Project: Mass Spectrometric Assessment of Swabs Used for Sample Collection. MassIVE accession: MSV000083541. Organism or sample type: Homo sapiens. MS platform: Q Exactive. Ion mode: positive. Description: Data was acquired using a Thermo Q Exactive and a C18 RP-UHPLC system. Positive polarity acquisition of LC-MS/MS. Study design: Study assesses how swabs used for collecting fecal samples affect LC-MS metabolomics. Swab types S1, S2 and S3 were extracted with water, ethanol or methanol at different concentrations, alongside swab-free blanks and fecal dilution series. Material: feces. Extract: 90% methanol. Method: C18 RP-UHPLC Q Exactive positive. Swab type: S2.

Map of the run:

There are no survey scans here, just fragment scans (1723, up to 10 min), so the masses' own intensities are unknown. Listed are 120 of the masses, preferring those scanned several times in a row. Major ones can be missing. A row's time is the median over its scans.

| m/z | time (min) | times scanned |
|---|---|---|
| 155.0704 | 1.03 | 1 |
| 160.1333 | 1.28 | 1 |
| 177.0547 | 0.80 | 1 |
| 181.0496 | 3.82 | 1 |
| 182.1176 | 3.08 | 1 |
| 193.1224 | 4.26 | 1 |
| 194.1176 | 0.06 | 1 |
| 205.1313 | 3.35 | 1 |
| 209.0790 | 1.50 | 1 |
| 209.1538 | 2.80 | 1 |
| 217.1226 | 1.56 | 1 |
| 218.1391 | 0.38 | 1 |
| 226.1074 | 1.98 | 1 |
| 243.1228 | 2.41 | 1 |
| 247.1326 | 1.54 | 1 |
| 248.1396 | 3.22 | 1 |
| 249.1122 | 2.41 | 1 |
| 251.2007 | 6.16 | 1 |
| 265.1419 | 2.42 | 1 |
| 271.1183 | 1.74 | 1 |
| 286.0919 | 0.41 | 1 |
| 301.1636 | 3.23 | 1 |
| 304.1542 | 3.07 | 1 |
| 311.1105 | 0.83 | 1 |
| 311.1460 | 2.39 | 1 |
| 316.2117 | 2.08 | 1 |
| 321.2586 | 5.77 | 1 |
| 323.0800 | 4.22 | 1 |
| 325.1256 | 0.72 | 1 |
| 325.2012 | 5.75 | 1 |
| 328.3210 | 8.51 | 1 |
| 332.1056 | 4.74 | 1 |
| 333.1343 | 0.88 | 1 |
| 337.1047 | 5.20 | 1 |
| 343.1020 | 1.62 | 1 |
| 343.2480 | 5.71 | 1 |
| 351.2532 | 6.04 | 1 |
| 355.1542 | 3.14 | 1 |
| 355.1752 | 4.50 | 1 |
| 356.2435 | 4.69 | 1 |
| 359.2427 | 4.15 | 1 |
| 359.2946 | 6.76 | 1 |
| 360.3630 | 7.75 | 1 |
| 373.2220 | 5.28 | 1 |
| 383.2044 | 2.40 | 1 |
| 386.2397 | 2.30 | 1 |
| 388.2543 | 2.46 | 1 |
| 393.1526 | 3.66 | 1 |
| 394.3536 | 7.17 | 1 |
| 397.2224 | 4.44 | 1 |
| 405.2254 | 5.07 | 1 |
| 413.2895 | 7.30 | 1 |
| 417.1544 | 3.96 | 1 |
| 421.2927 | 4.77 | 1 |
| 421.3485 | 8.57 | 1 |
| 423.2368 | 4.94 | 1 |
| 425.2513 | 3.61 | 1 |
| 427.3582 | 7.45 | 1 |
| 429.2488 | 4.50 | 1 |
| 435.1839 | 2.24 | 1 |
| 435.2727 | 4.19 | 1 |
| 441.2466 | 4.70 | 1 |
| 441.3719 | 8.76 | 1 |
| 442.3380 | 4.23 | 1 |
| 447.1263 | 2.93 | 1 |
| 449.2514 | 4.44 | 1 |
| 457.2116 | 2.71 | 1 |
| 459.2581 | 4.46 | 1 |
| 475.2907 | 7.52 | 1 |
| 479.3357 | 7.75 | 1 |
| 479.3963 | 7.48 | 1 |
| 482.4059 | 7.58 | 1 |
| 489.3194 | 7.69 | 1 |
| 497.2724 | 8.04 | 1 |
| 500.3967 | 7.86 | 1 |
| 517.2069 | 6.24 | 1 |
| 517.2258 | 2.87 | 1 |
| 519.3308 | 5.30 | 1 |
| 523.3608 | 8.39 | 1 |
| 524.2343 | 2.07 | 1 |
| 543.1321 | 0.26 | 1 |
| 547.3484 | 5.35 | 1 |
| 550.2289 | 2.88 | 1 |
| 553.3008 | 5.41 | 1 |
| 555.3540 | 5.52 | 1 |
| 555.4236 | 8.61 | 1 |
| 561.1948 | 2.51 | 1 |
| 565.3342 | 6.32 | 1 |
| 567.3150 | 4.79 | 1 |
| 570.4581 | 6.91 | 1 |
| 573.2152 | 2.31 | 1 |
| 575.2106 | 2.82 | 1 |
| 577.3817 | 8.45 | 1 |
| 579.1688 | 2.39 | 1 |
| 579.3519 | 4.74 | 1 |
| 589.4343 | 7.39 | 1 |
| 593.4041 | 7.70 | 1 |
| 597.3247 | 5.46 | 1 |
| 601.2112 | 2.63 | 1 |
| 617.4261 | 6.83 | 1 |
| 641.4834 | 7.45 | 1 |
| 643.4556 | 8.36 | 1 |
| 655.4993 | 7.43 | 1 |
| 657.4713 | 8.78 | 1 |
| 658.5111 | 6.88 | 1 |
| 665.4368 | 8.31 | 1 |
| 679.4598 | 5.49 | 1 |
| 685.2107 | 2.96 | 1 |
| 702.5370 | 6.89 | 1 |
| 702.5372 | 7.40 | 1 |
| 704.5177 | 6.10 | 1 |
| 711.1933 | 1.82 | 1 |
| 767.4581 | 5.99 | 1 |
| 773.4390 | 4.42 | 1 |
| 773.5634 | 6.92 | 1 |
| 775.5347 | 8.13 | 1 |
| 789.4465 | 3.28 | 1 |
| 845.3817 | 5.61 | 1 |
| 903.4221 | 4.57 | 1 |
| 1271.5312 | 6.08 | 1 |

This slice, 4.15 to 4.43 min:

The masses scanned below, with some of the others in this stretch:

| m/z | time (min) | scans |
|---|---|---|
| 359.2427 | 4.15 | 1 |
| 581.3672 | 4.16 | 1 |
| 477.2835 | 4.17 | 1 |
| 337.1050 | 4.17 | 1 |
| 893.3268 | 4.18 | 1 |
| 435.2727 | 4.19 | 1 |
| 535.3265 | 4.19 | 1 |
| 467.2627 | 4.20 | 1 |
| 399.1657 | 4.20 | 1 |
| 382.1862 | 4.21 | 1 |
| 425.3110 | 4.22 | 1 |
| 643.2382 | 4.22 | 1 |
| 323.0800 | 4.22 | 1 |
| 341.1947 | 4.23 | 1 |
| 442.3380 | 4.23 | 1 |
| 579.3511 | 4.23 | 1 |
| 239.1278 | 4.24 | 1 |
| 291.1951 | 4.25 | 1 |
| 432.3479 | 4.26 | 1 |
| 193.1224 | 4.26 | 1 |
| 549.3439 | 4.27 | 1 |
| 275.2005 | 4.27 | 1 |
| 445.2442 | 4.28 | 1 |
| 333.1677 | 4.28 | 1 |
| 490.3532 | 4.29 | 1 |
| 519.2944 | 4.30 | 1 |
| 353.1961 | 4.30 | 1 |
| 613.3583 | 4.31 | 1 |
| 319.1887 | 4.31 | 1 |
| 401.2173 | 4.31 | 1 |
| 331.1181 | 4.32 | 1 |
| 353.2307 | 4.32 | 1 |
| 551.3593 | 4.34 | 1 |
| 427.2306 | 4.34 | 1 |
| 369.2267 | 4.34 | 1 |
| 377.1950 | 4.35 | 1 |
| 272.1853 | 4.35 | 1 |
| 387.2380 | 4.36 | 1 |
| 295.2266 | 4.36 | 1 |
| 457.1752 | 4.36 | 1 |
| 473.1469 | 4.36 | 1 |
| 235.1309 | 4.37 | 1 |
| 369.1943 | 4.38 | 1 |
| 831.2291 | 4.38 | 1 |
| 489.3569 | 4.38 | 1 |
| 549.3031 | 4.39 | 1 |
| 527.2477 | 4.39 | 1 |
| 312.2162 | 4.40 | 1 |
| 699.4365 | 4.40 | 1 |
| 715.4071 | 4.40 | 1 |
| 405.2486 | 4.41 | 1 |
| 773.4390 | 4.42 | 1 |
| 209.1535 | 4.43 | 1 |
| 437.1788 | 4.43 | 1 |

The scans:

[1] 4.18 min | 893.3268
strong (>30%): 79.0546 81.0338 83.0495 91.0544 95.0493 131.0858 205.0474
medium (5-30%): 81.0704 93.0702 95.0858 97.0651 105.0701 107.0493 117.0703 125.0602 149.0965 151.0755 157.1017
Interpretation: Small ions: 157.1017 C12H13+, 149.0965 C10H13O+, 131.0858 C10H11+, 125.0602 C7H9O2+, 117.0703 C9H9+, 107.0493 C7H7O+, 105.0701 C8H9+, 97.0651 C6H9O+, 95.0858 C7H11+, 95.0493 C6H7O+, 93.0702 C7H9+, 91.0544 C7H7+, 83.0495 C5H7O+, 81.0704 C6H9+, 81.0338 C5H5O+, 79.0546 C6H7+. No confident formula. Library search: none.

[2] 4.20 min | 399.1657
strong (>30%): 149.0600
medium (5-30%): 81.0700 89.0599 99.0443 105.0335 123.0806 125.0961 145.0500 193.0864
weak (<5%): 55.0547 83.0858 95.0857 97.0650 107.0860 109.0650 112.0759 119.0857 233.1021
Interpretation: C19H27O9+; most likely C19H26O9 as [M+H]+. No structure assigned. Class: Benzene and substituted derivatives.
Possible structures for C19H26O9 [M+H]+ (probability):
  O=C(CCC(=O)OCCOCCOC(=O)c1ccccc1)OCCOCCO (in silico), p=13%
  O=C(O)CCC(=O)OCCOCCOCCOCCOC(=O)c1ccccc1 (in silico), p=3%
  other, p=84%
Fragment ions:
  193.0864 C11H13O3+
  149.0600 C9H9O2+
  145.0500 C6H9O4+
  125.0961 C8H13O+
  123.0806 C8H11O+
  109.0650 C7H9O+
  105.0335 C7H5O+
  99.0443 C5H7O2+
  97.0650 C6H9O+
  95.0857 C7H11+
  89.0599 C4H9O2+
  83.0858 C6H11+
  81.0700 C6H9+

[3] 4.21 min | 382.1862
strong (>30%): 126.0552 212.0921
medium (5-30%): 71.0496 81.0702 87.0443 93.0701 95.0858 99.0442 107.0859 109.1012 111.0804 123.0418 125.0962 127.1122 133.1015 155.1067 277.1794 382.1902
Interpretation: Formula only (level 4): ion C19H28NO7+; adduct uncertain.
Fragment ions:
  382.1902 C19H28NO7+ precursor
  277.1794 C17H25O3+
  212.0921 C10H14NO4+
  155.1067 C9H15O2+
  133.1015 C10H13+
  127.1122 C8H15O+
  126.0552 C6H8NO2+
  125.0962 C8H13O+
  111.0804 C7H11O+
  109.1012 C8H13+
  107.0859 C8H11+
  99.0442 C5H7O2+
  95.0858 C7H11+
  93.0701 C7H9+
  87.0443 C4H7O2+
  81.0702 C6H9+
  71.0496 C4H7O+

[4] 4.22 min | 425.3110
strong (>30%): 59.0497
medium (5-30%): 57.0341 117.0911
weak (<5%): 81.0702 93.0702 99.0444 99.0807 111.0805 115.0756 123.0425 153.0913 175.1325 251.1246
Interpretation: [M+H]+ of C21H44O8. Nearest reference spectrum PPG (7), CC(O)COC(C)COC(C)COC(C)COC(C)COC(C)COC(C)CO; the fit is partial, so an isomer is as likely.
Fragment ions:
  175.1325 C9H19O3+
  117.0911 C6H13O2+
  115.0756 C6H11O2+
  99.0807 C6H11O+
  59.0497 C3H7O+
  57.0341 C3H5O+

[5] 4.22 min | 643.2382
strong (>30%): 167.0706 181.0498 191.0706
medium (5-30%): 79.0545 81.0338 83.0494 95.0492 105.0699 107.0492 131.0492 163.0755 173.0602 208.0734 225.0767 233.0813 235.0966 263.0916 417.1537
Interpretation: C33H38O13, [M+H]+: HDPP-syringaresinol or an isomer (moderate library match). COc1cc(C(=O)C(CO)Oc2c(OC)cc(C3OCC4C(c5cc(OC)c(O)c(OC)c5)OCC34)cc2OC)cc(OC)c1O.
Fragment ions:
  417.1537 C22H25O8+
  263.0916 C14H15O5+
  235.0966 C13H15O4+
  233.0813 C13H13O4+
  225.0767 C11H13O5+
  191.0706 C11H11O3+
  181.0498 C9H9O4+
  173.0602 C11H9O2+
  167.0706 C9H11O3+
  163.0755 C10H11O2+
  131.0492 C9H7O+
  107.0492 C7H7O+
  81.0338 C5H5O+

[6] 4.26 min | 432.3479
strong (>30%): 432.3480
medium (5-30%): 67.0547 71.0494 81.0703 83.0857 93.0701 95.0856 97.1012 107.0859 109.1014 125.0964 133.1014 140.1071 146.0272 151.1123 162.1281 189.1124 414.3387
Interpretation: C27H46NO3+; most likely C27H45NO3 as [M+H]+. No structure assigned.
Fragment ions:
  432.3480 C27H46NO3+ precursor
  414.3387 C27H44NO2+
  162.1281 C11H16N+
  151.1123 C10H15O+
  140.1071 C8H14NO+
  133.1014 C10H13+
  125.0964 C8H13O+
  109.1014 C8H13+
  107.0859 C8H11+
  97.1012 C7H13+
  95.0856 C7H11+
  93.0701 C7H9+
  83.0857 C6H11+
  81.0703 C6H9+
  71.0494 C4H7O+
  67.0547 C5H7+

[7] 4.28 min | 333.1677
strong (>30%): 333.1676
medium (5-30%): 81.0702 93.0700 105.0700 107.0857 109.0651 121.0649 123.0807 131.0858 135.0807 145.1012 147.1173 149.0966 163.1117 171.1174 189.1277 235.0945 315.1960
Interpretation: Tentative composition C17H26NaO5+.
Fragment ions:
  333.1676 C17H26NaO5+ precursor
  235.0945 C11H16NaO4+
  189.1277 C13H17O+
  171.1174 C13H15+
  163.1117 C11H15O+
  149.0966 C10H13O+
  147.1173 C11H15+
  145.1012 C11H13+
  135.0807 C9H11O+
  131.0858 C10H11+
  123.0807 C8H11O+
  121.0649 C8H9O+
  109.0651 C7H9O+
  107.0857 C8H11+
  105.0700 C8H9+
  93.0700 C7H9+
  81.0702 C6H9+

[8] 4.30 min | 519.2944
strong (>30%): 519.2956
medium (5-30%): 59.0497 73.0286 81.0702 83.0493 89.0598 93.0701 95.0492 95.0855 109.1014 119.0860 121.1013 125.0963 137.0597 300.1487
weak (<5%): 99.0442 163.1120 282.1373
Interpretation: Tentative composition C27H44NaO8+. This scan alone may not settle the call.
Possible structures for C27H44O8 [M+Na]+ (probability):
  muristerone a, CC(C)CCC(O)C(C)(O)C1CCC2(O)C3=CC(=O)C4(O)CC(O)C(O)CC4(C)C3C(O)CC12C, p=5%
  CC(C)(O)CCC(O)C(C)(O)C1CCC2(O)C3=CC(=O)C4(O)CC(O)C(O)CC4(C)C3CCC12C, p=4%
  Turkesterone, CC(C)(O)CCC(O)C(C)(O)C1CCC2(O)C3=CC(=O)C4CC(O)C(O)CC4(C)C3C(O)CC12C, p=4%
  other, p=87%
Fragment ions:
  519.2956 C27H44NaO8+ precursor
  163.1120 C11H15O+
  137.0597 C8H9O2+
  125.0963 C8H13O+
  121.1013 C9H13+
  119.0860 C9H11+
  109.1014 C8H13+
  99.0442 C5H7O2+
  95.0855 C7H11+
  95.0492 C6H7O+
  93.0701 C7H9+
  83.0493 C5H7O+
  81.0702 C6H9+
  73.0286 C3H5O2+
  59.0497 C3H7O+

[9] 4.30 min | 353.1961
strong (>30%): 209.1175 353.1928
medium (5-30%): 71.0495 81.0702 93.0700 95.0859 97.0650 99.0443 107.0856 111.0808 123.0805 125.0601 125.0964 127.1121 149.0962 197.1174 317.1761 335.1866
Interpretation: The ion is C19H29O6+.
Fragment ions:
  353.1928 C19H29O6+ precursor
  335.1866 C19H27O5+
  317.1761 C19H25O4+
  209.1175 C12H17O3+
  197.1174 C11H17O3+
  149.0962 C10H13O+
  127.1121 C8H15O+
  125.0964 C8H13O+
  125.0601 C7H9O2+
  123.0805 C8H11O+
  111.0808 C7H11O+
  107.0856 C8H11+
  99.0443 C5H7O2+
  97.0650 C6H9O+
  95.0859 C7H11+
  93.0700 C7H9+
  81.0702 C6H9+
  71.0495 C4H7O+

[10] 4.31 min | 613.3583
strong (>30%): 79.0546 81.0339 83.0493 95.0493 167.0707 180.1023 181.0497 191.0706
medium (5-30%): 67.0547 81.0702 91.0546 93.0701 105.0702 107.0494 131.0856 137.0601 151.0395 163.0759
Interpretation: Tentative composition C32H53O11+. The call may need more than this one scan.
Fragment ions:
  191.0706 C11H11O3+
  181.0497 C9H9O4+
  167.0707 C9H11O3+
  163.0759 C10H11O2+
  151.0395 C8H7O3+
  137.0601 C8H9O2+
  131.0856 C10H11+
  107.0494 C7H7O+
  105.0702 C8H9+
  95.0493 C6H7O+
  93.0701 C7H9+
  91.0546 C7H7+
  83.0493 C5H7O+
  81.0702 C6H9+
  81.0339 C5H5O+
  79.0546 C6H7+
  67.0547 C5H7+

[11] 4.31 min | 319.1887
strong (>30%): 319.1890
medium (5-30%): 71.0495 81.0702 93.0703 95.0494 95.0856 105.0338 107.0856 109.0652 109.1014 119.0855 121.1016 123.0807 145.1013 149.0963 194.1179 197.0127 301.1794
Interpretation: Losses from the precursor: H2O to 301.1794. Small ions: 149.0963 C10H13O+, 145.1013 C11H13+, 123.0807 C8H11O+, 121.1016 C9H13+, 119.0855 C9H11+, 109.1014 C8H13+, 109.0652 C7H9O+, 107.0856 C8H11+, 95.0856 C7H11+, 95.0494 C6H7O+, 93.0703 C7H9+, 81.0702 C6H9+, 71.0495 C4H7O+. No confident formula. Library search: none.

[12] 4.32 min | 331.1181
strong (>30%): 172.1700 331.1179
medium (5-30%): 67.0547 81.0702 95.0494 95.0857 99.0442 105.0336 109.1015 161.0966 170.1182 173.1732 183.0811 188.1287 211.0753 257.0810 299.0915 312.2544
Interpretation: Tentative composition C18H19O6+. This scan alone may not settle the call.

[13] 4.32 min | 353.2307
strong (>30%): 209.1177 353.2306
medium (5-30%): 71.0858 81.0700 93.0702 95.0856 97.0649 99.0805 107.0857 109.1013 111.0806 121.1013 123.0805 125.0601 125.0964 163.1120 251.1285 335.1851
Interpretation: Small ions: 163.1120 C11H15O+, 125.0964 C8H13O+, 125.0601 C7H9O2+, 123.0805 C8H11O+, 121.1013 C9H13+, 111.0806 C7H11O+, 109.1013 C8H13+, 107.0857 C8H11+, 99.0805 C6H11O+, 97.0649 C6H9O+, 95.0856 C7H11+, 93.0702 C7H9+, 81.0700 C6H9+, 71.0858 C5H11+. No confident formula. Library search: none.

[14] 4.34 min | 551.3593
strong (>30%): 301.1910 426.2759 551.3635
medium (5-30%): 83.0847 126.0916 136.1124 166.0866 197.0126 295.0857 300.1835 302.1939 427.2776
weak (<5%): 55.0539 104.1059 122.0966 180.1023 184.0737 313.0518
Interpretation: Tentative composition C32H47N4O4+.
Fragment ions:
  551.3635 C32H47N4O4+ precursor
  426.2759 C25H36N3O3+
  301.1910 C18H25N2O2+
  166.0866 C9H12NO2+
  136.1124 C9H14N+
  126.0916 C7H12NO+
  122.0966 C8H12N+

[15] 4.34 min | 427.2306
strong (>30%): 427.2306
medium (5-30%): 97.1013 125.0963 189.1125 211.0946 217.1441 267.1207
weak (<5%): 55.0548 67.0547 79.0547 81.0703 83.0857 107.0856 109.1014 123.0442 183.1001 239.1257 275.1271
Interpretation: Tentative composition C20H36NaO8+.
Fragment ions:
  427.2306 C20H36NaO8+ precursor
  267.1207 C12H20NaO5+
  239.1257 C11H20NaO4+
  217.1441 C11H21O4+
  211.0946 C9H16NaO4+
  189.1125 C9H17O4+
  183.1001 C8H16NaO3+
  125.0963 C8H13O+
  123.0442 C7H7O2+
  109.1014 C8H13+
  107.0856 C8H11+
  97.1013 C7H13+
  83.0857 C6H11+
  81.0703 C6H9+
  79.0547 C6H7+
  67.0547 C5H7+
  55.0548 C4H7+

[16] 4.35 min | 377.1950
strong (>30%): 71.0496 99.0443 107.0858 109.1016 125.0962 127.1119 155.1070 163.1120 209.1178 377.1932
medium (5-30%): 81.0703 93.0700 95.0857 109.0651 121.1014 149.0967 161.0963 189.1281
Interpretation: Tentative composition C19H30NaO6+. This ion alone may not settle the call.
Fragment ions:
  377.1932 C19H30NaO6+ precursor
  209.1178 C12H17O3+
  189.1281 C13H17O+
  163.1120 C11H15O+
  161.0963 C11H13O+
  155.1070 C9H15O2+
  149.0967 C10H13O+
  127.1119 C8H15O+
  125.0962 C8H13O+
  121.1014 C9H13+
  109.1016 C8H13+
  109.0651 C7H9O+
  107.0858 C8H11+
  99.0443 C5H7O2+
  95.0857 C7H11+
  93.0700 C7H9+
  81.0703 C6H9+
  71.0496 C4H7O+

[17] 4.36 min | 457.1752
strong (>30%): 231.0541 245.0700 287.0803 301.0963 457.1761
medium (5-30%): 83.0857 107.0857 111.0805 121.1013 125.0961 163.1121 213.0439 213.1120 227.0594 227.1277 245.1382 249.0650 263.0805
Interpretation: Small ions: 163.1121 C11H15O+, 125.0961 C8H13O+, 121.1013 C9H13+, 111.0805 C7H11O+, 107.0857 C8H11+, 83.0857 C6H11+. Candidate ion formulas, none certain: C19H29N4O7S+ 0.18. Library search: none.

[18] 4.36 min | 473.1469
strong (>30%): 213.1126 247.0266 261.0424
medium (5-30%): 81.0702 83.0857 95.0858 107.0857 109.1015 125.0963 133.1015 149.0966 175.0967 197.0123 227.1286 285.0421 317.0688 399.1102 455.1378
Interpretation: Losses from the precursor: H2O to 455.1378. Candidate ion formulas, none certain: C21H29O10S+ 0.86. Under C21H29O10S+: assigned ions: 455.1378 C21H27O9S+, 399.1102 C18H23O8S+, 317.0688 C13H17O7S+, 285.0421 C12H13O6S+, 261.0424 C10H13O6S+, 247.0266 C9H11O6S+, 227.1286 C12H19O4+, 213.1126 C11H17O4+, 197.0123 C5H9O6S+, 175.0967 C8H15O4+, 149.0966 C10H13O+, 133.1015 C10H13+, 125.0963 C8H13O+, 109.1015 C8H13+, 107.0857 C8H11+, 95.0858 C7H11+, 83.0857 C6H11+, 81.0702 C6H9+. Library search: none.

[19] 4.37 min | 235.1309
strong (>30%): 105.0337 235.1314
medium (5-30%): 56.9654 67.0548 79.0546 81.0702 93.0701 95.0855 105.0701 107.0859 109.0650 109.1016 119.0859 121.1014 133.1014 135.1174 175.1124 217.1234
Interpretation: The ion is C12H20NaO3+. This ion alone may not settle the call.
Fragment ions:
  235.1314 C12H20NaO3+ precursor
  175.1124 C12H15O+
  135.1174 C10H15+
  133.1014 C10H13+
  121.1014 C9H13+
  119.0859 C9H11+
  109.1016 C8H13+
  109.0650 C7H9O+
  107.0859 C8H11+
  105.0701 C8H9+
  105.0337 C7H5O+
  95.0855 C7H11+
  93.0701 C7H9+
  81.0702 C6H9+
  79.0546 C6H7+
  67.0548 C5H7+

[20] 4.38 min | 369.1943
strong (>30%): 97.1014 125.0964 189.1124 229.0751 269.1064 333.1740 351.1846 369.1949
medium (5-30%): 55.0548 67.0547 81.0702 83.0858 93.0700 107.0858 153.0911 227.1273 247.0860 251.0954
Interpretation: Losses from the precursor: H2O to 351.1846, 2 H2O to 333.1740. Small ions: 125.0964 C8H13O+, 107.0858 C8H11+, 97.1014 C7H13+, 93.0700 C7H9+, 83.0858 C6H11+, 81.0702 C6H9+, 67.0547 C5H7+, 55.0548 C4H7+. Candidate ion formulas, none certain: C16H33O7S+ 0.49. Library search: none.

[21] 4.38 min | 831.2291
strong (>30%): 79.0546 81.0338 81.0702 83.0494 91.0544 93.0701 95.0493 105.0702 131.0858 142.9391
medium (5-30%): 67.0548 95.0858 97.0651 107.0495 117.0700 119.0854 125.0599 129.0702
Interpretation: Small ions: 131.0858 C10H11+, 129.0702 C10H9+, 125.0599 C7H9O2+, 119.0854 C9H11+, 117.0700 C9H9+, 107.0495 C7H7O+, 105.0702 C8H9+, 97.0651 C6H9O+, 95.0858 C7H11+, 95.0493 C6H7O+, 93.0701 C7H9+, 91.0544 C7H7+, 83.0494 C5H7O+, 81.0702 C6H9+, 81.0338 C5H5O+, 79.0546 C6H7+, 67.0548 C5H7+. No confident formula. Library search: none.

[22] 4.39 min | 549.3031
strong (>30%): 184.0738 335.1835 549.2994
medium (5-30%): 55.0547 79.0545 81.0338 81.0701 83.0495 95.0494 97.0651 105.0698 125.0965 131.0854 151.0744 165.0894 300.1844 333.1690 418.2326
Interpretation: Small ions: 131.0854 C10H11+, 125.0965 C8H13O+, 105.0698 C8H9+, 97.0651 C6H9O+, 95.0494 C6H7O+, 83.0495 C5H7O+, 81.0701 C6H9+, 81.0338 C5H5O+, 79.0545 C6H7+, 55.0547 C4H7+. Candidate ion formulas, none certain: C28H46NaO9+ 0.19. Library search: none.

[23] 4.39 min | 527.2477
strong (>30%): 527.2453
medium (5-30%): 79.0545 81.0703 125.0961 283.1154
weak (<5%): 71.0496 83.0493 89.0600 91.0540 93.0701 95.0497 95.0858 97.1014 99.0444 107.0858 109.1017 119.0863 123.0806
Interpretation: Small ions: 125.0961 C8H13O+, 123.0806 C8H11O+, 119.0863 C9H11+, 109.1017 C8H13+, 107.0858 C8H11+, 99.0444 C5H7O2+, 97.1014 C7H13+, 95.0858 C7H11+, 95.0497 C6H7O+, 93.0701 C7H9+, 91.0540 C7H7+, 89.0600 C4H9O2+, 83.0493 C5H7O+, 81.0703 C6H9+, 79.0545 C6H7+, 71.0496 C4H7O+. No confident formula. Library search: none.

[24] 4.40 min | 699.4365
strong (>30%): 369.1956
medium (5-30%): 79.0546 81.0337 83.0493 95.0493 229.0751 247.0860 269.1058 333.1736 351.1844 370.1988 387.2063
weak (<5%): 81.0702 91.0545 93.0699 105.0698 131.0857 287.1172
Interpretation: Small ions: 95.0493 C6H7O+, 83.0493 C5H7O+, 81.0337 C5H5O+, 79.0546 C6H7+. No confident formula. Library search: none.

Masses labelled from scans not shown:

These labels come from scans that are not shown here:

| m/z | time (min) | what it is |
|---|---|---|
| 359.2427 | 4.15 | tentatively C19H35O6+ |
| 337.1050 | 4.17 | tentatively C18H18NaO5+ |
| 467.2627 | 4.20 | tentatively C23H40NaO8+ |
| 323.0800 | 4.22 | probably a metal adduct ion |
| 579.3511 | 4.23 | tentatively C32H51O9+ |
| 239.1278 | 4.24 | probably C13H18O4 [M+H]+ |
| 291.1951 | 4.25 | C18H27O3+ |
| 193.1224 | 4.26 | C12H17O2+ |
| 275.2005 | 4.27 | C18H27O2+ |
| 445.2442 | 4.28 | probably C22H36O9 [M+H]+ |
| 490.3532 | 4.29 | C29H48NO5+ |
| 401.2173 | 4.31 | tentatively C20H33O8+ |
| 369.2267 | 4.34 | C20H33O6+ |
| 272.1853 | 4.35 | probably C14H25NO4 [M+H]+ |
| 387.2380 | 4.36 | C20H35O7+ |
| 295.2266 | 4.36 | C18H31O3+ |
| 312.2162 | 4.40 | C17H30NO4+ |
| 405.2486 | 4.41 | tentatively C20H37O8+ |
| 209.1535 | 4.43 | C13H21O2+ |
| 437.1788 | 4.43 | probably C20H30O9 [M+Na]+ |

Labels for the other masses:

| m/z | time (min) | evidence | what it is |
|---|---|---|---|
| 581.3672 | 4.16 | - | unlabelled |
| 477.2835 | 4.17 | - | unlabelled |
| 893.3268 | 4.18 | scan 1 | unlabelled |
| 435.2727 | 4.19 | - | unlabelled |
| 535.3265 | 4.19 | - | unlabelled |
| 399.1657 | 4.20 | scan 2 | probably C19H26O9 [M+H]+ |
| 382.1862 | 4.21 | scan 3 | C19H28NO7+ |
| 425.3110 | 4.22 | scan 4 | tentatively PPG (7) or an isomer, C21H44O8 [M+H]+, usually a lab contaminant |
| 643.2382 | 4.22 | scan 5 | tentatively HDPP-syringaresinol or an isomer, C33H38O13 [M+H]+ |
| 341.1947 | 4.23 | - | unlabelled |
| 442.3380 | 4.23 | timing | probably [M+NH4]+ of the molecule that gives 425.3110 (tentatively PPG (7) or an isomer), usually a lab contaminant |
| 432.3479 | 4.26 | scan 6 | probably C27H45NO3 [M+H]+ |
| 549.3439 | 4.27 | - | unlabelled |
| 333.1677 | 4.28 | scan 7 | tentatively C17H26NaO5+ |
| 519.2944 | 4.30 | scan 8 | tentatively C27H44NaO8+ |
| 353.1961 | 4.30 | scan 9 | C19H29O6+ |
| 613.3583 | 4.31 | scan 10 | tentatively C32H53O11+ |
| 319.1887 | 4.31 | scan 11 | unlabelled |
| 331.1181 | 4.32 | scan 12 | tentatively C18H19O6+ |
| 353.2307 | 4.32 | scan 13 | unlabelled |
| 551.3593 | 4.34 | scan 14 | tentatively C32H47N4O4+ |
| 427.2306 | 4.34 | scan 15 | tentatively C20H36NaO8+ |
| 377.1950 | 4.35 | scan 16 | tentatively C19H30NaO6+ |
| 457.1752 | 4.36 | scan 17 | unlabelled |
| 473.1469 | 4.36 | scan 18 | unlabelled |
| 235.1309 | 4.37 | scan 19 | probably C12H20NaO3+ |
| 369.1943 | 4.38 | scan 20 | unlabelled |
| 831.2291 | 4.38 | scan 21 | unlabelled |
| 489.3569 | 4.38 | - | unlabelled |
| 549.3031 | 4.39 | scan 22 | unlabelled |
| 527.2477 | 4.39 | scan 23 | unlabelled |
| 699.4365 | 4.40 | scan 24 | unlabelled |
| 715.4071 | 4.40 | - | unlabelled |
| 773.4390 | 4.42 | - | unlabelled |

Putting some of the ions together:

- At 4.22 min, 2 masses probably come from one molecule, tentatively PPG (7) or an isomer (C21H44O8), usually a lab contaminant: 425.3110 [M+H]+ and 442.3380 [M+NH4]+.